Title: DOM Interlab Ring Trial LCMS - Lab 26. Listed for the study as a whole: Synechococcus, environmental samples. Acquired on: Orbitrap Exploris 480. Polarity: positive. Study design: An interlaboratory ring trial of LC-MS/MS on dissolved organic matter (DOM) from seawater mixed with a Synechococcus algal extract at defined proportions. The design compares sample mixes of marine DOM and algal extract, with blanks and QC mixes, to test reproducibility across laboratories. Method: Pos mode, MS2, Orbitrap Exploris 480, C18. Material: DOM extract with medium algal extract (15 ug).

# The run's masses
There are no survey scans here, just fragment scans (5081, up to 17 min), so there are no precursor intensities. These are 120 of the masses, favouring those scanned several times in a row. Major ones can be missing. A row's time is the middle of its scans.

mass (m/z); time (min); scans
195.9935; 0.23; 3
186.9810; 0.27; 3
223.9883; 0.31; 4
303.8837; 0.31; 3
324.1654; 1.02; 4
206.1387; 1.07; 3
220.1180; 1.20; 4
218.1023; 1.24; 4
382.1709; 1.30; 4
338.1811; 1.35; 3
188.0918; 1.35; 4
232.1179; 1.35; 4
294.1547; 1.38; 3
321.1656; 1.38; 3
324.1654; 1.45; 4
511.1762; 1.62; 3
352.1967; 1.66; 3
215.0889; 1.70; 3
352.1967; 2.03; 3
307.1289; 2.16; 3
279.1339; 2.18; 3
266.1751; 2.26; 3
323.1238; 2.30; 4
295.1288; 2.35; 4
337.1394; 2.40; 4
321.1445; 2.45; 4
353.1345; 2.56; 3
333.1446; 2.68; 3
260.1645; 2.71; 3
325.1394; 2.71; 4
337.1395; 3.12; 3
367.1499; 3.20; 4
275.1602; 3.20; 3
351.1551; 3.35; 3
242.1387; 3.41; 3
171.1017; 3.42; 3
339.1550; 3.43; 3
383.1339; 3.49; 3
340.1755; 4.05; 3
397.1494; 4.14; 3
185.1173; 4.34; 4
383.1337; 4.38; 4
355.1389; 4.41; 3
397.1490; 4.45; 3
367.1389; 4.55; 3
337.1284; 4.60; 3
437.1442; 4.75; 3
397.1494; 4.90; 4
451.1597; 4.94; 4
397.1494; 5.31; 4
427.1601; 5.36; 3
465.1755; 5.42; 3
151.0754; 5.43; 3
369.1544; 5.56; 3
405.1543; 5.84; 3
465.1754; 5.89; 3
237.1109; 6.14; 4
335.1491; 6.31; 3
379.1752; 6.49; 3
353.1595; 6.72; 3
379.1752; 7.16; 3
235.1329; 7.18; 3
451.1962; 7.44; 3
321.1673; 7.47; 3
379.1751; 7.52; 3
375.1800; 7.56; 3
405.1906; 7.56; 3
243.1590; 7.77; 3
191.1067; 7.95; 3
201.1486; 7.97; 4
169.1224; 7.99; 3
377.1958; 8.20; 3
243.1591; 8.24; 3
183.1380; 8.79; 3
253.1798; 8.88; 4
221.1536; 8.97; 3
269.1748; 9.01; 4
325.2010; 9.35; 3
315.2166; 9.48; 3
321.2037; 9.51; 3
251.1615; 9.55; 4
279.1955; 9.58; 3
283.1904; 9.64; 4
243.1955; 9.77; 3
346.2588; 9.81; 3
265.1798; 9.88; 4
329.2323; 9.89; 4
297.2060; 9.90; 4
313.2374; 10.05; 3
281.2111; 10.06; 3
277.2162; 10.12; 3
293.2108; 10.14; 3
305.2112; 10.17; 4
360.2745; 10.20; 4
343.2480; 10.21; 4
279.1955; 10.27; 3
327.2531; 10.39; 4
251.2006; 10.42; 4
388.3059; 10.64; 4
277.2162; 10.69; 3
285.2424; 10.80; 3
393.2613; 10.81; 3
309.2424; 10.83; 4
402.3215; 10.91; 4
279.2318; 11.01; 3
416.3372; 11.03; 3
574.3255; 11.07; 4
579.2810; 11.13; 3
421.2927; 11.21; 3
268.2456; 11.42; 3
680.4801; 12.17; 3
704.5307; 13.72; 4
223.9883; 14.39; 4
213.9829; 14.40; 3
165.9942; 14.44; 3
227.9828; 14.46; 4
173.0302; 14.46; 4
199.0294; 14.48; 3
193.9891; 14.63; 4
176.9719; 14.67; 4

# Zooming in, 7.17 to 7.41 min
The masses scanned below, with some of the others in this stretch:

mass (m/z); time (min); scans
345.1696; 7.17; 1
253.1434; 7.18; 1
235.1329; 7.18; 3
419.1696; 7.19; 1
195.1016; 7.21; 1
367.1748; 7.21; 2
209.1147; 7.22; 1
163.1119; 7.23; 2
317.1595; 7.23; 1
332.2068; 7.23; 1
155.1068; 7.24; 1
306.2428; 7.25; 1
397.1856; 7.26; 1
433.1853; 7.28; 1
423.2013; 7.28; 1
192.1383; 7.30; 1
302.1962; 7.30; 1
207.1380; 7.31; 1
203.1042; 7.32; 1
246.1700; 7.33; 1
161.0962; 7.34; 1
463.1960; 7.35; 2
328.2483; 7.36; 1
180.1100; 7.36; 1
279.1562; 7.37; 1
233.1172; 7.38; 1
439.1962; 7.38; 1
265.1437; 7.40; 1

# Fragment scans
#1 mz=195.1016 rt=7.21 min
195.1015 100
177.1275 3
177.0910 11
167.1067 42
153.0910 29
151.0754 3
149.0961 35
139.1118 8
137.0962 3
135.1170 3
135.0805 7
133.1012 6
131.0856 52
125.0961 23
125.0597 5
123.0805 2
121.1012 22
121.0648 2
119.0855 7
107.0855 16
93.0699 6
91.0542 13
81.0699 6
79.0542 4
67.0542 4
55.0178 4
The ion is C11H15O3+. Estimated probability 1.00.
Assigned peaks:
- m/z 195.1015 precursor
- m/z 177.0910 C11H13O2+ (H2O lost)
- m/z 167.1067 C10H15O2+ (CO lost)
- m/z 153.0910 C9H13O2+ (C2H2O lost)
- m/z 151.0754 C9H11O2+ (C2H4O lost)
- m/z 149.0961 C10H13O+ (CH2O2 lost)
- m/z 139.1118 C9H15O+ (C2O2 lost)
- m/z 137.0962 C9H13O+ (C2H2O2 lost)
- m/z 135.0805 C9H11O+ (C2H4O2 lost)
- m/z 133.1012 C10H13+ (CH2O3 lost)
- m/z 131.0856 C10H11+ (CH2O2 + H2O lost)
- m/z 125.0961 C8H13O+ (C3H2O2 lost)
- m/z 125.0597 C7H9O2+ (C4H6O lost)
- m/z 123.0805 C8H11O+ (C3H4O2 lost)
- m/z 121.1012 C9H13+ (C2H2O3 lost)
- m/z 121.0648 C8H9O+ (C3H6O2 lost)
- m/z 119.0855 C9H11+ (C2H4O3 lost)
- m/z 107.0855 C8H11+ (C3H4O3 lost)
- m/z 93.0699 C7H9+
- m/z 91.0542 C7H7+
- m/z 81.0699 C6H9+
- m/z 79.0542 C6H7+
- m/z 67.0542 C5H7+
- m/z 55.0178 C3H3O+

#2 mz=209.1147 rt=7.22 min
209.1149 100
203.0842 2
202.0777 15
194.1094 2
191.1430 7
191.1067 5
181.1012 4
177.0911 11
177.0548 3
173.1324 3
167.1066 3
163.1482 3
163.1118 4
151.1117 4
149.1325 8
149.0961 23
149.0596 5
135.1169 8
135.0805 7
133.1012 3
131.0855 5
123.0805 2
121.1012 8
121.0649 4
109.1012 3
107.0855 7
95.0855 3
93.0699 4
Likely formula C10H18O3 ([M+Na]+, ion C10H18NaO3+). Estimated probability 0.73.
Assigned peaks:
- m/z 209.1149 precursor
- m/z 167.1066 C10H15O2+
- m/z 151.1117 C10H15O+
- m/z 149.0961 C10H13O+
- m/z 135.1169 C10H15+
- m/z 135.0805 C9H11O+
- m/z 133.1012 C10H13+
- m/z 131.0855 C10H11+
- m/z 123.0805 C8H11O+
- m/z 121.1012 C9H13+
- m/z 121.0649 C8H9O+
- m/z 109.1012 C8H13+
- m/z 107.0855 C8H11+
- m/z 95.0855 C7H11+
- m/z 93.0699 C7H9+

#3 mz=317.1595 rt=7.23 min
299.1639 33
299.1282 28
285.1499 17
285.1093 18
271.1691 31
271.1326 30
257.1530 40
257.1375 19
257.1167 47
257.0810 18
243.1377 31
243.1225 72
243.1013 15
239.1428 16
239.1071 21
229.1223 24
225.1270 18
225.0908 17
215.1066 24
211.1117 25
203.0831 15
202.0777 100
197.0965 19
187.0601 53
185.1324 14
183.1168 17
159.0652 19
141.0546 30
Probably not a sample metabolite as such: calcium adduct ion, CaC10H28N3O4Na+. Estimated probability 0.50.

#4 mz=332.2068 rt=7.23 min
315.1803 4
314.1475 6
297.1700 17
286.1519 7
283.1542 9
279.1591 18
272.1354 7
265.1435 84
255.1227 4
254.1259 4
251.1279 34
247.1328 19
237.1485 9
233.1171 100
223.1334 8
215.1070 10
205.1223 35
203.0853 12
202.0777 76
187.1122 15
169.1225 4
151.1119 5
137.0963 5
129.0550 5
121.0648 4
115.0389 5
Ion formula probably C16H30NO6+. This spectrum alone may not be enough to confirm it. Estimated probability 0.63.
Assigned peaks:
- m/z 315.1803 C16H27O6+ (NH3 lost)
- m/z 297.1700 C16H25O5+ (H2O + NH3 lost)
- m/z 283.1542 C15H23O5+
- m/z 279.1591 C16H23O4+ (2 H2O + NH3 lost)
- m/z 265.1435 C15H21O4+
- m/z 255.1227 C13H19O5+
- m/z 251.1279 C14H19O4+
- m/z 247.1328 C15H19O3+
- m/z 237.1485 C14H21O3+
- m/z 233.1171 C14H17O3+
- m/z 223.1334 C13H19O3+
- m/z 215.1070 C14H15O2+
- m/z 205.1223 C13H17O2+
- m/z 187.1122 C13H15O+
- m/z 169.1225 C10H17O2+
- m/z 151.1119 C10H15O+
- m/z 137.0963 C9H13O+
- m/z 129.0550 C6H9O3+
- m/z 121.0648 C8H9O+
- m/z 115.0389 C5H7O3+

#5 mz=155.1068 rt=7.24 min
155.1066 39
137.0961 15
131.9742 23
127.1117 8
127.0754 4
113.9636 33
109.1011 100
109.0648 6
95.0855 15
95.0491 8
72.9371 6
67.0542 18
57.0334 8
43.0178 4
Likely formula C9H14O2 ([M+H]+, ion C9H15O2+). Estimated probability 0.81.
Assigned peaks:
- m/z 155.1066 precursor
- m/z 137.0961 C9H13O+ (H2O lost)
- m/z 127.1117 C8H15O+ (CO lost)
- m/z 127.0754 C7H11O2+ (C2H4 lost)
- m/z 109.1011 C8H13+ (CH2O2 lost)
- m/z 109.0648 C7H9O+ (C2H6O lost)
- m/z 95.0855 C7H11+ (C2H4O2 lost)
- m/z 95.0491 C6H7O+ (C3H8O lost)
- m/z 67.0542 C5H7+ (C4H8O2 lost)
- m/z 57.0334 C3H5O+ (C6H10O lost)
- m/z 43.0178 C2H3O+
Ranked candidates for C9H14O2 [M+H]+:
- 0.06 4-Oxo-2-nonenal, CCCCCC(=O)C=CC=O
- 0.06 5-pentyl-3H-furan-2-one, CCCCCC1=CCC(=O)O1
- 0.03 2-propan-2-ylcyclohexane-1,4-dione, CC(C)C1CC(=O)CCC1=O
- 0.85 something else

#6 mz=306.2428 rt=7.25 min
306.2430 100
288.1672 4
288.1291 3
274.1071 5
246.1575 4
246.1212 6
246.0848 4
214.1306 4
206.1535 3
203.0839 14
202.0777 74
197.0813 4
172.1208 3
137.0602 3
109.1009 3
Ion formula probably C19H32NO2+.

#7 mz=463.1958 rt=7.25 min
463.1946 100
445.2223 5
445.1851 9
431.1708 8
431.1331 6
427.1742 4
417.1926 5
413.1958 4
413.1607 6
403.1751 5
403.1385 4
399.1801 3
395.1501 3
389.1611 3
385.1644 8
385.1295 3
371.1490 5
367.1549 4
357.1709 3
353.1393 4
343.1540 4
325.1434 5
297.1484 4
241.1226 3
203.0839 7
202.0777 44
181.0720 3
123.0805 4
Likely formula C24H30O9 ([M+H]+, ion C24H31O9+). Estimated probability 0.82.
Assigned peaks:
- m/z 463.1946 precursor
- m/z 445.1851 C24H29O8+ (H2O lost)
- m/z 431.1708 C23H27O8+ (CH4O lost)
- m/z 427.1742 C24H27O7+ (2 H2O lost)
- m/z 403.1751 C22H27O7+ (C2H4O2 lost)
- m/z 403.1385 C21H23O8+ (C3H8O lost)
- m/z 399.1801 C23H27O6+ (CH2O2 + H2O lost)
- m/z 395.1501 C23H23O6+
- m/z 385.1644 C22H25O6+ (C2H6O3 lost)
- m/z 371.1490 C21H23O6+ (C3H8O3 lost)
- m/z 367.1549 C22H23O5+
- m/z 353.1393 C21H21O5+
- m/z 343.1540 C20H23O5+
- m/z 325.1434 C20H21O4+
- m/z 297.1484 C19H21O3+
- m/z 241.1226 C16H17O2+
- m/z 123.0805 C8H11O+

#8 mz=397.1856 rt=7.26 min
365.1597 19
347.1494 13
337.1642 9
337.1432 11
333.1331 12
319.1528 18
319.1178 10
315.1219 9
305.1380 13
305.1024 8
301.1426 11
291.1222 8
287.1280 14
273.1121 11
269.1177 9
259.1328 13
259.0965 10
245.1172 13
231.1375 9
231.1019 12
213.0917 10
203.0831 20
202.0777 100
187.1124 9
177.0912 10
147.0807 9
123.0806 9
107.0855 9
Likely formula C20H28O8 ([M+H]+, ion C20H29O8+). Estimated probability 0.88.
Assigned peaks:
- m/z 365.1597 C19H25O7+ (CH4O lost)
- m/z 347.1494 C19H23O6+
- m/z 337.1642 C18H25O6+ (C2H4O2 lost)
- m/z 333.1331 C18H21O6+
- m/z 319.1178 C17H19O6+
- m/z 315.1219 C18H19O5+
- m/z 305.1380 C17H21O5+ (C3H8O3 lost)
- m/z 301.1426 C18H21O4+
- m/z 291.1222 C16H19O5+
- m/z 287.1280 C17H19O4+
- m/z 269.1177 C17H17O3+
- m/z 259.1328 C16H19O3+
- m/z 245.1172 C15H17O3+
- m/z 231.1375 C15H19O2+
- m/z 231.1019 C14H15O3+
- m/z 213.0917 C14H13O2+
- m/z 187.1124 C13H15O+
- m/z 177.0912 C11H13O2+
- m/z 147.0807 C10H11O+
- m/z 123.0806 C8H11O+
- m/z 107.0855 C8H11+

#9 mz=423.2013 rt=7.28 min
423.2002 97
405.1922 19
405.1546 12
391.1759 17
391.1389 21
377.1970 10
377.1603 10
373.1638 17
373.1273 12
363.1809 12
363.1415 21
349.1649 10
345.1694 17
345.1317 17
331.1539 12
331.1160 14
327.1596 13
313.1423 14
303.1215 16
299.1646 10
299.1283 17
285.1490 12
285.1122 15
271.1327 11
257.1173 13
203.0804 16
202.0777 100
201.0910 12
Ion formula probably C22H31O8+. Estimated probability 0.72.
Assigned peaks:
- m/z 423.2002 precursor
- m/z 391.1759 C21H27O7+ (CH4O lost)
- m/z 377.1603 C20H25O7+ (C2H6O lost)
- m/z 373.1638 C21H25O6+
- m/z 363.1809 C20H27O6+ (C2H4O2 lost)
- m/z 349.1649 C19H25O6+ (C3H6O2 lost)
- m/z 345.1694 C20H25O5+ (C2H6O3 lost)
- m/z 331.1539 C19H23O5+ (C3H8O3 lost)
- m/z 327.1596 C20H23O4+
- m/z 299.1646 C19H23O3+
- m/z 285.1490 C18H21O3+
- m/z 271.1327 C17H19O3+
- m/z 257.1173 C16H17O3+
- m/z 201.0910 C13H13O2+

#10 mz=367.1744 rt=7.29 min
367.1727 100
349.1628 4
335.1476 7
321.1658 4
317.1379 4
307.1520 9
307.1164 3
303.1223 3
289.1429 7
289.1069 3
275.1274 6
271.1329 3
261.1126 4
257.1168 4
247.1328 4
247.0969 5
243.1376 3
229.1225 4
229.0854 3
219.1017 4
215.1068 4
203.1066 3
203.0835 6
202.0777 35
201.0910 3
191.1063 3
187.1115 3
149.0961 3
Losses from the precursor: H2O to 349.1628, CH4O to 335.1476. Candidate ion formulas, none certain: C19H27O7+, score 0.72. The first would be C19H26O7 as [M+H]+. Assuming C19H27O7+: fragments: 317.1379 C18H21O5+, 303.1223 C17H19O5+, 289.1429 C17H21O4+, 289.1069 C16H17O5+, 275.1274 C16H19O4+, 271.1329 C17H19O3+, 261.1126 C15H17O4+, 257.1168 C16H17O3+, 247.1328 C15H19O3+, 247.0969 C14H15O4+, 243.1376 C16H19O2+, 229.1225 C15H17O2+, 219.1017 C13H15O3+, 215.1068 C14H15O2+, 203.1066 C13H15O2+, 201.0910 C13H13O2+, 191.1063 C12H15O2+, 187.1115 C13H15O+, 149.0961 C10H13O+. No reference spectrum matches.

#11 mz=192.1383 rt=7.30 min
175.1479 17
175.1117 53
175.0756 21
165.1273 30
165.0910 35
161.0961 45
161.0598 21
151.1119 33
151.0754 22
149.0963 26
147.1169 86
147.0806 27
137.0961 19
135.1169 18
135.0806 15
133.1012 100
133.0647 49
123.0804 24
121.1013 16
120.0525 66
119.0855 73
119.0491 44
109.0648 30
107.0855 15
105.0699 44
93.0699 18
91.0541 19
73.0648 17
The ion is C12H18NO+. Estimated probability 1.00.
Assigned peaks:
- m/z 175.1117 C12H15O+ (NH3 lost)
- m/z 165.1273 C11H17O+ (HCN lost)
- m/z 161.0961 C11H13O+ (CH5N lost)
- m/z 151.1119 C10H15O+ (C2H3N lost)
- m/z 149.0963 C10H13O+ (C2H5N lost)
- m/z 147.1169 C11H15+ (CH3NO lost)
- m/z 147.0806 C10H11O+ (C2H7N lost)
- m/z 137.0961 C9H13O+ (C3H5N lost)
- m/z 135.1169 C10H15+ (C2H3NO lost)
- m/z 135.0806 C9H11O+ (C3H7N lost)
- m/z 133.1012 C10H13+ (C2H5NO lost)
- m/z 133.0647 C9H9O+ (C3H9N lost)
- m/z 123.0804 C8H11O+ (C4H7N lost)
- m/z 121.1013 C9H13+ (C3H5NO lost)
- m/z 119.0855 C9H11+ (C3H7NO lost)
- m/z 119.0491 C8H7O+ (C4H11N lost)
- m/z 109.0648 C7H9O+ (C5H9N lost)
- m/z 107.0855 C8H11+ (C4H7NO lost)
- m/z 105.0699 C8H9+ (C4H9NO lost)
- m/z 93.0699 C7H9+ (C5H9NO lost)
- m/z 91.0541 C7H7+
- m/z 73.0648 C4H9O+

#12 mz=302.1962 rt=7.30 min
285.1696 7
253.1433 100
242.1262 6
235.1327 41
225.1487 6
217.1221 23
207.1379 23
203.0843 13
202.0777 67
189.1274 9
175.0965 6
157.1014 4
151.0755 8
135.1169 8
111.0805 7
Likely formula C15H24O5 ([M+NH4]+, ion C15H28NO5+). Estimated probability 0.97.
Assigned peaks:
- m/z 285.1696 C15H25O5+ (NH3 lost)
- m/z 253.1433 C14H21O4+
- m/z 235.1327 C14H19O3+
- m/z 225.1487 C13H21O3+ (C2H7NO2 lost)
- m/z 217.1221 C14H17O2+
- m/z 207.1379 C13H19O2+
- m/z 189.1274 C13H17O+
- m/z 175.0965 C8H15O4+
- m/z 157.1014 C12H13+
- m/z 151.0755 C9H11O2+
- m/z 135.1169 C10H15+
- m/z 111.0805 C7H11O+

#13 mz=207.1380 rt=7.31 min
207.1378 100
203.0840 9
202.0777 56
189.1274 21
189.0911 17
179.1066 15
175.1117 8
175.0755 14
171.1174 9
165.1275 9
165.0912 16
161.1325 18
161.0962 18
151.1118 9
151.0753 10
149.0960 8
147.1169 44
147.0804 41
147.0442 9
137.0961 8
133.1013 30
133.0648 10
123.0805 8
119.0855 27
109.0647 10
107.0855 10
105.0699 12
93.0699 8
The ion is C13H19O2+. Estimated probability 0.99.
Assigned peaks:
- m/z 207.1378 precursor
- m/z 189.1274 C13H17O+ (H2O lost)
- m/z 179.1066 C11H15O2+ (C2H4 lost)
- m/z 175.1117 C12H15O+ (CH4O lost)
- m/z 171.1174 C13H15+ (2 H2O lost)
- m/z 165.1275 C11H17O+ (C2H2O lost)
- m/z 165.0912 C10H13O2+ (C3H6 lost)
- m/z 161.1325 C12H17+ (CH2O2 lost)
- m/z 161.0962 C11H13O+ (C2H6O lost)
- m/z 151.1118 C10H15O+ (C3H4O lost)
- m/z 151.0753 C9H11O2+ (C4H8 lost)
- m/z 149.0960 C10H13O+ (C3H6O lost)
- m/z 147.1169 C11H15+ (C2H4O2 lost)
- m/z 147.0804 C10H11O+ (C3H8O lost)
- m/z 137.0961 C9H13O+ (C4H6O lost)
- m/z 133.1013 C10H13+ (C3H6O2 lost)
- m/z 133.0648 C9H9O+ (C4H10O lost)
- m/z 123.0805 C8H11O+ (C5H8O lost)
- m/z 119.0855 C9H11+ (C4H8O2 lost)
- m/z 109.0647 C7H9O+ (C6H10O lost)
- m/z 107.0855 C8H11+
- m/z 105.0699 C8H9+
- m/z 93.0699 C7H9+

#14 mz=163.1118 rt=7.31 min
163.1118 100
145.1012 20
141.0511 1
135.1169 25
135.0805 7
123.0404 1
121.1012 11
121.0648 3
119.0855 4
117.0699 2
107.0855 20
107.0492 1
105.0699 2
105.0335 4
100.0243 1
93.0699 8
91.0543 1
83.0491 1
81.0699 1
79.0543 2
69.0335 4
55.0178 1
The ion is C11H15O+. Estimated probability 1.00.
Assigned peaks:
- m/z 163.1118 precursor
- m/z 145.1012 C11H13+ (H2O lost)
- m/z 135.1169 C10H15+ (CO lost)
- m/z 135.0805 C9H11O+ (C2H4 lost)
- m/z 121.1012 C9H13+ (C2H2O lost)
- m/z 121.0648 C8H9O+ (C3H6 lost)
- m/z 119.0855 C9H11+ (C2H4O lost)
- m/z 117.0699 C9H9+ (C2H6O lost)
- m/z 107.0855 C8H11+ (C3H4O lost)
- m/z 107.0492 C7H7O+ (C4H8 lost)
- m/z 105.0699 C8H9+ (C3H6O lost)
- m/z 105.0335 C7H5O+ (C4H10 lost)
- m/z 93.0699 C7H9+ (C4H6O lost)
- m/z 91.0543 C7H7+ (C4H8O lost)
- m/z 83.0491 C5H7O+ (C6H8 lost)
- m/z 81.0699 C6H9+ (C5H6O lost)
- m/z 79.0543 C6H7+ (C5H8O lost)
- m/z 69.0335 C4H5O+ (C7H10 lost)
- m/z 55.0178 C3H3O+

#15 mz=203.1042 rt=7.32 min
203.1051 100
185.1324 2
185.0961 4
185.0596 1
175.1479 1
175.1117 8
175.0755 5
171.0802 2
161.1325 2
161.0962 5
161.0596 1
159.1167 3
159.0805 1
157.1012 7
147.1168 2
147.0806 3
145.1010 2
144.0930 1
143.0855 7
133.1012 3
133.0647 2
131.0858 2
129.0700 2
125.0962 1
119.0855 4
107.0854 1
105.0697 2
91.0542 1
The ion is C11H16NaO2+. Another ion of the same compound would help confirm this.

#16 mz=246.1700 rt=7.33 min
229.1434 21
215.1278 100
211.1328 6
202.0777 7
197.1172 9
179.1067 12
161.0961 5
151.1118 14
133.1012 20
The ion is C12H24NO4+. Estimated probability 1.00.
Assigned peaks:
- m/z 229.1434 C12H21O4+ (NH3 lost)
- m/z 215.1278 C11H19O4+ (CH5N lost)
- m/z 211.1328 C12H19O3+ (H2O + NH3 lost)
- m/z 197.1172 C11H17O3+
- m/z 179.1067 C11H15O2+
- m/z 161.0961 C11H13O+
- m/z 151.1118 C10H15O+
- m/z 133.1012 C10H13+

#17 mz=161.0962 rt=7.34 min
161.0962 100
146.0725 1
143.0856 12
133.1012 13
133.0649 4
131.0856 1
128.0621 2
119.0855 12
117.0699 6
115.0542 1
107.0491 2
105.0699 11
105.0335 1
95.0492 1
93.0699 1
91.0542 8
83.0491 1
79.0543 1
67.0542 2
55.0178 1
The ion is C11H13O+. Estimated probability 1.00.
Assigned peaks:
- m/z 161.0962 precursor
- m/z 143.0856 C11H11+ (H2O lost)
- m/z 133.1012 C10H13+ (CO lost)
- m/z 133.0649 C9H9O+ (C2H4 lost)
- m/z 131.0856 C10H11+ (CH2O lost)
- m/z 128.0621 C10H8+•
- m/z 119.0855 C9H11+ (C2H2O lost)
- m/z 117.0699 C9H9+ (C2H4O lost)
- m/z 115.0542 C9H7+ (C2H6O lost)
- m/z 107.0491 C7H7O+ (C4H6 lost)
- m/z 105.0699 C8H9+ (C3H4O lost)
- m/z 105.0335 C7H5O+ (C4H8 lost)
- m/z 95.0492 C6H7O+ (C5H6 lost)
- m/z 93.0699 C7H9+ (C4H4O lost)
- m/z 91.0542 C7H7+ (C4H6O lost)
- m/z 83.0491 C5H7O+ (C6H6 lost)
- m/z 79.0543 C6H7+ (C5H6O lost)
- m/z 67.0542 C5H7+ (C6H6O lost)
- m/z 55.0178 C3H3O+

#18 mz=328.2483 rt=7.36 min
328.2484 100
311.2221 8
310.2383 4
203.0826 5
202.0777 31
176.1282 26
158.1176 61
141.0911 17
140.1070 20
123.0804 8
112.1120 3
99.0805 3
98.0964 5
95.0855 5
[M+H]+ of C18H33NO4; probably CC(C)CC1NC(=O)CCCCCCCC(C)OC(=O)CC1O or a near isomer. Estimated probability 0.70.
Assigned peaks:
- m/z 328.2484 precursor
- m/z 311.2221 C18H31O4+ (NH3 lost)
- m/z 310.2383 C18H32NO3+ (H2O lost)
- m/z 176.1282 C8H18NO3+
- m/z 158.1176 C8H16NO2+
- m/z 141.0911 C8H13O2+
- m/z 140.1070 C8H14NO+
- m/z 123.0804 C8H11O+
- m/z 112.1120 C7H14N+
- m/z 99.0805 C6H11O+
- m/z 98.0964 C6H12N+
- m/z 95.0855 C7H11+

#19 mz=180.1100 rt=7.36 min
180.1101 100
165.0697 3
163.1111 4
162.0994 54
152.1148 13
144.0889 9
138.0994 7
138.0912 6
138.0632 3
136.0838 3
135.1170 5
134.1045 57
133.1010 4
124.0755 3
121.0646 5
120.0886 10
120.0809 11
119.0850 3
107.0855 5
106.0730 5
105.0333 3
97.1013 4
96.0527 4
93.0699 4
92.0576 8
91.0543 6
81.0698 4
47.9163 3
Losses from the precursor: H2O to 162.0994, CO to 152.1148, CH2O2 to 134.1045, C2H4O2 to 120.0886. Small ions: 81.0698 C6H9+. No confident formula. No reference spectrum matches.

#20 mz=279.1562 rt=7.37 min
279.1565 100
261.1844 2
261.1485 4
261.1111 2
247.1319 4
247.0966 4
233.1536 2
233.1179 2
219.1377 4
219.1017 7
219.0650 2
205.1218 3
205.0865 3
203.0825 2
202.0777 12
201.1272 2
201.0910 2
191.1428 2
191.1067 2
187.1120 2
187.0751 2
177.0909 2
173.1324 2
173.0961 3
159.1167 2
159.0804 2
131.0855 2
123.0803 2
Ion formula probably C14H24NaO4+. Another ion of the same compound would help confirm this.

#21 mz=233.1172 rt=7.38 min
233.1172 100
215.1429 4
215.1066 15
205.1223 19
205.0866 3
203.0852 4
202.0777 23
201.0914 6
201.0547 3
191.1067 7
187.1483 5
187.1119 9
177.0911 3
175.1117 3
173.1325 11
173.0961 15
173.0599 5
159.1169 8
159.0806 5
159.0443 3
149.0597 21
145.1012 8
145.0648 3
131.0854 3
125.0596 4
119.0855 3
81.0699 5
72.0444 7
The ion is C14H17O3+. Estimated probability 1.00.
Assigned peaks:
- m/z 233.1172 precursor
- m/z 215.1066 C14H15O2+ (H2O lost)
- m/z 205.1223 C13H17O2+ (CO lost)
- m/z 205.0866 C12H13O3+ (C2H4 lost)
- m/z 201.0914 C13H13O2+ (CH4O lost)
- m/z 191.1067 C12H15O2+ (C2H2O lost)
- m/z 187.1119 C13H15O+ (CH2O2 lost)
- m/z 177.0911 C11H13O2+ (C3H4O lost)
- m/z 175.1117 C12H15O+ (C2H2O2 lost)
- m/z 173.0961 C12H13O+ (C2H4O2 lost)
- m/z 173.0599 C11H9O2+ (C3H8O lost)
- m/z 159.1169 C12H15+ (C2H2O3 lost)
- m/z 159.0806 C11H11O+ (C3H6O2 lost)
- m/z 159.0443 C10H7O2+ (C4H10O lost)
- m/z 149.0597 C9H9O2+ (C5H8O lost)
- m/z 145.1012 C11H13+ (C3H4O3 lost)
- m/z 145.0648 C10H9O+ (C4H8O2 lost)
- m/z 131.0854 C10H11+
- m/z 125.0596 C7H9O2+
- m/z 119.0855 C9H11+
- m/z 81.0699 C6H9+

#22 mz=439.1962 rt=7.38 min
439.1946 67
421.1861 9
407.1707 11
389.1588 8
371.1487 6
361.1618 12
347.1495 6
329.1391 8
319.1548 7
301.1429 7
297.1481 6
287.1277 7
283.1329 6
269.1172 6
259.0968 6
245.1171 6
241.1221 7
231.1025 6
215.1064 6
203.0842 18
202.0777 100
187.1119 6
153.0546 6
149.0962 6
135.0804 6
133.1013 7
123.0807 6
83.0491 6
The ion is C22H31O9+. Another ion of the same compound would help confirm this. Estimated probability 0.94.
Assigned peaks:
- m/z 439.1946 precursor
- m/z 421.1861 C22H29O8+ (H2O lost)
- m/z 407.1707 C21H27O8+ (CH4O lost)
- m/z 389.1588 C21H25O7+
- m/z 371.1487 C21H23O6+
- m/z 347.1495 C19H23O6+ (C3H8O3 lost)
- m/z 329.1391 C19H21O5+
- m/z 319.1548 C18H23O5+
- m/z 301.1429 C18H21O4+
- m/z 297.1481 C19H21O3+
- m/z 287.1277 C17H19O4+
- m/z 259.0968 C15H15O4+
- m/z 245.1171 C15H17O3+
- m/z 241.1221 C16H17O2+
- m/z 231.1025 C14H15O3+
- m/z 215.1064 C14H15O2+
- m/z 187.1119 C13H15O+
- m/z 153.0546 C8H9O3+
- m/z 149.0962 C10H13O+
- m/z 135.0804 C9H11O+
- m/z 133.1013 C10H13+
- m/z 123.0807 C8H11O+
- m/z 83.0491 C5H7O+

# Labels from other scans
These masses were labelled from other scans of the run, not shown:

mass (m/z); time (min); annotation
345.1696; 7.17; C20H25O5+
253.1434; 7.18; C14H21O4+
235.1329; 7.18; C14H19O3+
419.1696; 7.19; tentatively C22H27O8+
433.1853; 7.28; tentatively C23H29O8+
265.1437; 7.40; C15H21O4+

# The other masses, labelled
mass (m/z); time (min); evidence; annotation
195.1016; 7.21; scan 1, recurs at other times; C11H15O3+ (perhaps background, or a peak's tail)
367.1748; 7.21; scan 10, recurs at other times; not assigned (perhaps background, or a peak's tail)
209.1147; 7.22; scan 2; probably C10H18O3 [M+Na]+
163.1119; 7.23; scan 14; C11H15O+
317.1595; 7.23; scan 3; probably a calcium adduct ion
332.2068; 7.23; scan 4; tentatively C16H30NO6+
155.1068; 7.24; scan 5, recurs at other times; probably C9H14O2 [M+H]+ (perhaps background, or a peak's tail)
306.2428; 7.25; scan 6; tentatively C19H32NO2+
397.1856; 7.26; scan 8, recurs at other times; probably C20H28O8 [M+H]+ (perhaps background, or a peak's tail)
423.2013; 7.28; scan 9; tentatively C22H31O8+
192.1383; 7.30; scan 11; C12H18NO+
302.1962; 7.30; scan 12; probably C15H24O5 [M+NH4]+
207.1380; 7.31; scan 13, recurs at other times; C13H19O2+ (perhaps background, or a peak's tail)
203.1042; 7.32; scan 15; probably C11H16NaO2+
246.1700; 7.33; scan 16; C12H24NO4+
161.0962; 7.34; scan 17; C11H13O+
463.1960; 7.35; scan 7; probably C24H30O9 [M+H]+
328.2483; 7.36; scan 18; likely CC(C)CC1NC(=O)CCCCCCCC(C)OC(=O)CC1O or an isomer, C18H33NO4 [M+H]+
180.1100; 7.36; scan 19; not assigned
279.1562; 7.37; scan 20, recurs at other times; tentatively C14H24NaO4+ (perhaps background, or a peak's tail)
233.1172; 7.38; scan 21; C14H17O3+
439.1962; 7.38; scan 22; probably C22H31O9+